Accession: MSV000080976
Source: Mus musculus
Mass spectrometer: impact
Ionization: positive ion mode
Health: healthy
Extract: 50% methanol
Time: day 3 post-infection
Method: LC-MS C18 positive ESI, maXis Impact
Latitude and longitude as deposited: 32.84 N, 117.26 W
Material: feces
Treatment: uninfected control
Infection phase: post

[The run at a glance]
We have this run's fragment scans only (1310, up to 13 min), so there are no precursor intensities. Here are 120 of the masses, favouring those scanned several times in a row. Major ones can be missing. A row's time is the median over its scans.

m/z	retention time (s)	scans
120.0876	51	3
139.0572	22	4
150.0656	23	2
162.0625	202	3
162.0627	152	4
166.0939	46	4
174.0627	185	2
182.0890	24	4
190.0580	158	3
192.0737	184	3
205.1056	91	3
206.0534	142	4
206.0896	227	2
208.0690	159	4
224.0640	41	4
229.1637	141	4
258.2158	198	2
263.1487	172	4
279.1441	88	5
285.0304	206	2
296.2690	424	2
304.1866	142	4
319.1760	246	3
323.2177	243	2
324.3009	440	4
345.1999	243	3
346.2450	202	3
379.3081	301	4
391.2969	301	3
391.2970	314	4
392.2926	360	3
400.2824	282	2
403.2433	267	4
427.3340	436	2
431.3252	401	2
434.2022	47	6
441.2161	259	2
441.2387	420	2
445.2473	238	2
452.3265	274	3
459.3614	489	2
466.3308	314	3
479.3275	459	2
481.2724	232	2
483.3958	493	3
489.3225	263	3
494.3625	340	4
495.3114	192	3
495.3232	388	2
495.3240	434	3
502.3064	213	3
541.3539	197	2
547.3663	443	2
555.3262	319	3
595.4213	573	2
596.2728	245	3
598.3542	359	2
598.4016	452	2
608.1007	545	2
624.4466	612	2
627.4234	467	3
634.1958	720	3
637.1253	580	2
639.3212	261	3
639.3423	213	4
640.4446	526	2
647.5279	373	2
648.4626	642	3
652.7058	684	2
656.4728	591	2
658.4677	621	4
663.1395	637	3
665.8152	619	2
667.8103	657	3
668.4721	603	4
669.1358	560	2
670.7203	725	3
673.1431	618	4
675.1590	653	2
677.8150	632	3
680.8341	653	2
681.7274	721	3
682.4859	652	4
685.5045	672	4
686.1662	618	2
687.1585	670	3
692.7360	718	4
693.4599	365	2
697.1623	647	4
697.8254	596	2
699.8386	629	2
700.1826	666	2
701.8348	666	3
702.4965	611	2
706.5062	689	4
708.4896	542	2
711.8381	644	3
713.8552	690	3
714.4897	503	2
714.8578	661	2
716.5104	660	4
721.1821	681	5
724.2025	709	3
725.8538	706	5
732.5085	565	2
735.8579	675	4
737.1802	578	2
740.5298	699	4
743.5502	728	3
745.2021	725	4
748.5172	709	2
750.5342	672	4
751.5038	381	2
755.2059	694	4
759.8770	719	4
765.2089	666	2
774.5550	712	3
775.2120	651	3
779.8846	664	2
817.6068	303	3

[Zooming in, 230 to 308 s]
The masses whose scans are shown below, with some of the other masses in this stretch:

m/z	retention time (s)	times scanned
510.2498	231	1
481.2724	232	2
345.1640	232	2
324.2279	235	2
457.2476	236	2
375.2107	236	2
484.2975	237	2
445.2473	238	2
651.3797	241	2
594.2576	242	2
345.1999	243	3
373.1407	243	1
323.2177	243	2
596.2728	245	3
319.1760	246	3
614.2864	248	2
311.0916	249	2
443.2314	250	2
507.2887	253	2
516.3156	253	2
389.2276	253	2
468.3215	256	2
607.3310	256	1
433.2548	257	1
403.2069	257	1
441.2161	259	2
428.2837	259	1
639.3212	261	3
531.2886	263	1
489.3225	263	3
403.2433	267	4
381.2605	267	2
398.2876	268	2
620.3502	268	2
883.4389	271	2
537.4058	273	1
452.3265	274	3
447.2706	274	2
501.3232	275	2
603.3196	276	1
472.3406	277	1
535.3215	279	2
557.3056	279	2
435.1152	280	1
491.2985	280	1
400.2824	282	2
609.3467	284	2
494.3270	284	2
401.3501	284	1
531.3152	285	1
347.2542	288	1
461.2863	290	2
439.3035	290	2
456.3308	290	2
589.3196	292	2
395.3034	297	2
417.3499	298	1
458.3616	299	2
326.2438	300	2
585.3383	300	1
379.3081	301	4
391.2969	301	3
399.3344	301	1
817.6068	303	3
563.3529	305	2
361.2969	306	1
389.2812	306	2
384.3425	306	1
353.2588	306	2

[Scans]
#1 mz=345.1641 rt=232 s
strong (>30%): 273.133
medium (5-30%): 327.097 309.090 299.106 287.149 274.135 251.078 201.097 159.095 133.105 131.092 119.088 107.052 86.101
Candidate ion formulas, none certain: C19H25N2O2S+, score 0.12.

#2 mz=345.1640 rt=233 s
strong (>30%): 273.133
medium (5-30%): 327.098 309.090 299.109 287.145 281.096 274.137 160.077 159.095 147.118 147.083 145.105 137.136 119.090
Candidate ion formulas, none certain: C19H25N2O2S+, score 0.19.

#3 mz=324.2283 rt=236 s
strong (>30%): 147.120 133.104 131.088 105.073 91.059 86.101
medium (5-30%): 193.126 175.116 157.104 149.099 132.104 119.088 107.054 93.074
Low-mass fragments fit 132.104 C6H14NO2+.

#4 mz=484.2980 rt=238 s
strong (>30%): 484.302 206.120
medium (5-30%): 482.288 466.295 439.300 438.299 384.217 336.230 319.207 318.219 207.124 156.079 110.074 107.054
Unknown.

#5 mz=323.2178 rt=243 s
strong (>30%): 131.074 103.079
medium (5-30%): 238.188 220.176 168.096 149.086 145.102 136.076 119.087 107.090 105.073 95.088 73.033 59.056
Low-mass fragments fit 145.102 C11H13+, 119.087 C9H11+.

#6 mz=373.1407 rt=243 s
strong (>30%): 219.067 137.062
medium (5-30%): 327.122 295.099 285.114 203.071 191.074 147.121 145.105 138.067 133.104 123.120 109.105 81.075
Reads as calcium adduct ion (CaC12H29O10+). Confidence 0.51.

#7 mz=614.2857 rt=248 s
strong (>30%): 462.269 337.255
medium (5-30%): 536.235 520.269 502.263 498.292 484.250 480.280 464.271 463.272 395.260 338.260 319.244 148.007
Likely formula C26H45NO10S2 ([M+NH4]+, ion C26H49N2O10S2+). The selected precursor is its M+1 isotope peak. Confidence 0.73.

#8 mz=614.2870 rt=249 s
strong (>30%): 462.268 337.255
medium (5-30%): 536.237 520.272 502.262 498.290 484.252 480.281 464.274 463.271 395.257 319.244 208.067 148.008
Tentatively 3-Sulfocholyltaurine, CC(CCC(=O)NCCS(=O)(=O)O)C1CCC2C3C(O)CC4CC(OS(=O)(=O)O)CCC4(C)C3CC(O)C12C or a related isomer (C26H45NO10S2, [M+NH4]+). Confidence 0.51. Class: Steroids and steroid derivatives. The selected precursor is its M+1 isotope peak.

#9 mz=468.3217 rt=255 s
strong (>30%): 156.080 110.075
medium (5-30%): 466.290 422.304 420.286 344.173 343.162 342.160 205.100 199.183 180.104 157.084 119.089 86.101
Tentatively CCC=CCC=CCC=CCC=CCC=CCCCCCC(=O)NC(Cc1ncc[nH]1)C(=O)O or a related isomer (C28H41N3O3, [M+H]+). A better scan would help confirm this. Confidence 0.60.
Candidates for C28H41N3O3 [M+H]+, with the chance of each: CCC=CCC=CCC=CCC=CCC=CCCCCCC(=O)NC(Cc1ncc[nH]1)C(=O)O (0.18); something else (0.82)
Assigned peaks: 180.104: C10H14NO2+; 199.183: C11H23N2O+; 205.100: C11H13N2O2+

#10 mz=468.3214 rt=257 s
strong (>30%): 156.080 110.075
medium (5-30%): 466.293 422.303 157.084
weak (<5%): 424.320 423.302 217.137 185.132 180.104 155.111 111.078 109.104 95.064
Tentatively CCC=CCC=CCC=CCC=CCC=CCCCCCC(=O)NC(Cc1ncc[nH]1)C(=O)O or a related isomer (C28H41N3O3, [M+H]+). A better scan would help confirm this. Confidence 0.54.
Candidates for C28H41N3O3 [M+H]+, with the chance of each: CCC=CCC=CCC=CCC=CCC=CCCCCCC(=O)NC(Cc1ncc[nH]1)C(=O)O (0.18); something else (0.82)
Assigned peaks: 185.132: C14H17+; 423.302: C27H39N2O2+ loss of CH3NO

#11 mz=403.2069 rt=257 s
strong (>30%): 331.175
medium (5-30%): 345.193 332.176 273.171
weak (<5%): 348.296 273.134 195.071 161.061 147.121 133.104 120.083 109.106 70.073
Best ion formula, uncertain: C21H32NaO6+. This ion alone may not settle the call. Much of the strong signal is not assigned to this ion.

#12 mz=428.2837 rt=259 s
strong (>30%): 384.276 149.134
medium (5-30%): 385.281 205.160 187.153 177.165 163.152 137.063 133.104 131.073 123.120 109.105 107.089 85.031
Best ion formula, uncertain: C19H42NO9+. This ion alone may not settle the call. Much of the strong signal is not assigned to this ion.

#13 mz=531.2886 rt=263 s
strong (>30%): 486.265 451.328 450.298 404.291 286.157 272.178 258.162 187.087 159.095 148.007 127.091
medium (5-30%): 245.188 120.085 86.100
Neutral losses: CH3NO to 486.265.

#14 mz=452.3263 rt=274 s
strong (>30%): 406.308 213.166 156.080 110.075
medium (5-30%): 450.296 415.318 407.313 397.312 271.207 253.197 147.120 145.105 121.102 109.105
Low-mass fragments fit 121.102 C9H13+.

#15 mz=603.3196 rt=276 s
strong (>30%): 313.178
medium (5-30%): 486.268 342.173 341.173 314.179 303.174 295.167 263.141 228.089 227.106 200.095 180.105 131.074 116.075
Best ion formula, uncertain: C34H43N4O6+. A better scan would help confirm this. Confidence 0.51.
Assigned peaks: 200.095: C9H14NO4+; 227.106: C10H15N2O4+; 228.089: C10H14NO5+; 263.141: C14H19N2O3+; 295.167: C15H23N2O4+; 313.178: C15H25N2O5+; 341.173: C16H25N2O6+; 486.268: C31H36NO4+ loss of C3H7N3O2

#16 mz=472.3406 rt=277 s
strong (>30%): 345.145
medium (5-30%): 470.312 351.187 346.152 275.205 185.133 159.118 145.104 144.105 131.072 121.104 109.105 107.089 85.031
Low-mass fragments fit 159.118 C12H15+.

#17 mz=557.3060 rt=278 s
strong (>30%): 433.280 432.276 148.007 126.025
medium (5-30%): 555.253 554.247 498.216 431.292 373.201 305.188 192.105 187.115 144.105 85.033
Unassigned.

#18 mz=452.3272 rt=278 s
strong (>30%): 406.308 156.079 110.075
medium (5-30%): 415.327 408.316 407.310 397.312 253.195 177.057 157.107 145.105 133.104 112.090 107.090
No annotation.

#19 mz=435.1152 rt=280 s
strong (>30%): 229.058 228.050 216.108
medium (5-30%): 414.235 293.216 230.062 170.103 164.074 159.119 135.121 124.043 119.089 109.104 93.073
No annotation.

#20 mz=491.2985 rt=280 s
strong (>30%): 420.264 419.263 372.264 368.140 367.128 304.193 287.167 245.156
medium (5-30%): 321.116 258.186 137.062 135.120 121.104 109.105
No confident match or formula.

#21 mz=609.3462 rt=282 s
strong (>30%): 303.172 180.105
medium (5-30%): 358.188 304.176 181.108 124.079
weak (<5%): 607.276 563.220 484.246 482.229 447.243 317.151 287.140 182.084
Best ion formula, uncertain: C40H46N2NaO2+. This ion alone may not settle the call. Much of the strong signal is not assigned to this ion.

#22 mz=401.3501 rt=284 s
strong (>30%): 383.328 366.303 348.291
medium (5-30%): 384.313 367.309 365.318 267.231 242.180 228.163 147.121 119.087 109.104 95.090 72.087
Low-mass fragments fit 119.087 C9H11+.

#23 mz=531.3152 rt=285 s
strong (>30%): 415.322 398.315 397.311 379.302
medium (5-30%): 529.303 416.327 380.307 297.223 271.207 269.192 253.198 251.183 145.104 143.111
Best ion formula, uncertain: C27H48O8P+. A better scan would help confirm this.

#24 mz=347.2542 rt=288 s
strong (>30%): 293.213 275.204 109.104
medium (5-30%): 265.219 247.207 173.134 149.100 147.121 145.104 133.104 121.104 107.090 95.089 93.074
Low-mass fragments fit 173.134 C13H17+.

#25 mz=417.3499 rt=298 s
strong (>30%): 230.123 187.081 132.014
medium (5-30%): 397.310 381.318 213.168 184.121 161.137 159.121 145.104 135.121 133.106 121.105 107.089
Unassigned.

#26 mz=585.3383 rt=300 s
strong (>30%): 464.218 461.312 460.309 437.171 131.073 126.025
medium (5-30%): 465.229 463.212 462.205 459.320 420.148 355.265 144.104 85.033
Low-mass fragments fit 144.104 C7H14NO2+.

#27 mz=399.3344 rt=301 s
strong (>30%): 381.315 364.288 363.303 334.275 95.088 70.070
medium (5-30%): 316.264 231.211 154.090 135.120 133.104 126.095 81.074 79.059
No confident match or formula.

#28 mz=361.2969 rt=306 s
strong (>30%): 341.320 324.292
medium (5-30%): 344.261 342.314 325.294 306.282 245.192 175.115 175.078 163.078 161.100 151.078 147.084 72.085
No confident match or formula.

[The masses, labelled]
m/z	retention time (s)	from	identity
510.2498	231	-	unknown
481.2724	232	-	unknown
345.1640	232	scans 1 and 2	unknown
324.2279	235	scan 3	unknown
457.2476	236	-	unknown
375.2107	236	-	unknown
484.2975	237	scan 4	unknown
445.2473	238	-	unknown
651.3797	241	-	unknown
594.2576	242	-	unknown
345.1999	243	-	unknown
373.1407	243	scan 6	probably a calcium adduct ion
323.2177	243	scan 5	unknown
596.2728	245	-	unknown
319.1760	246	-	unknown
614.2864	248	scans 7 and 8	perhaps an isotope peak of C26H49N2O10S2+
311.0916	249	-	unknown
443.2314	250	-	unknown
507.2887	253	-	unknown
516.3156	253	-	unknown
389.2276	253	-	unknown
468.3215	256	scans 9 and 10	tentatively CCC=CCC=CCC=CCC=CCC=CCCCCCC(=O)NC(Cc1ncc[nH]1)C(=O)O or an isomer, C28H41N3O3 [M+H]+
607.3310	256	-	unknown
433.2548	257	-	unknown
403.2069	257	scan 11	tentatively C21H32NaO6+ (the spectrum may be mixed)
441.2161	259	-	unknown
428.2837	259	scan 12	tentatively C19H42NO9+ (the spectrum may be mixed)
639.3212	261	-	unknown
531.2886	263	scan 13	unknown
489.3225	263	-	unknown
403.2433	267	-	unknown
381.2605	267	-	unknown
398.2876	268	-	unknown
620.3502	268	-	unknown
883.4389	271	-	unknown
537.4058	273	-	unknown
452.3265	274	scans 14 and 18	unknown
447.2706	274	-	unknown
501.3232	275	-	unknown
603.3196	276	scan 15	tentatively C34H43N4O6+
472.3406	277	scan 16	unknown
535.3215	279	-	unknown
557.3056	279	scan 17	unknown
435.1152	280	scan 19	unknown
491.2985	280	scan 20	unknown
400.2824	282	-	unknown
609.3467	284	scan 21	tentatively C40H46N2NaO2+ (the spectrum may be mixed)
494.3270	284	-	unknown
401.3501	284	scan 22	unknown
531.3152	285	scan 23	tentatively C27H48O8P+
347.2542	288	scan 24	unknown
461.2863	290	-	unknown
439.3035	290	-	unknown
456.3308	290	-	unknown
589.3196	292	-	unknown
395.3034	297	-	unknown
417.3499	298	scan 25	unknown
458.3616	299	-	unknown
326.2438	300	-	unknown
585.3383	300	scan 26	unknown
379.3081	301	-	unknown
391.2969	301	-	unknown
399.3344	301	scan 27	unknown
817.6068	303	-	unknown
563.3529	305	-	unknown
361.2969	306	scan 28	unknown
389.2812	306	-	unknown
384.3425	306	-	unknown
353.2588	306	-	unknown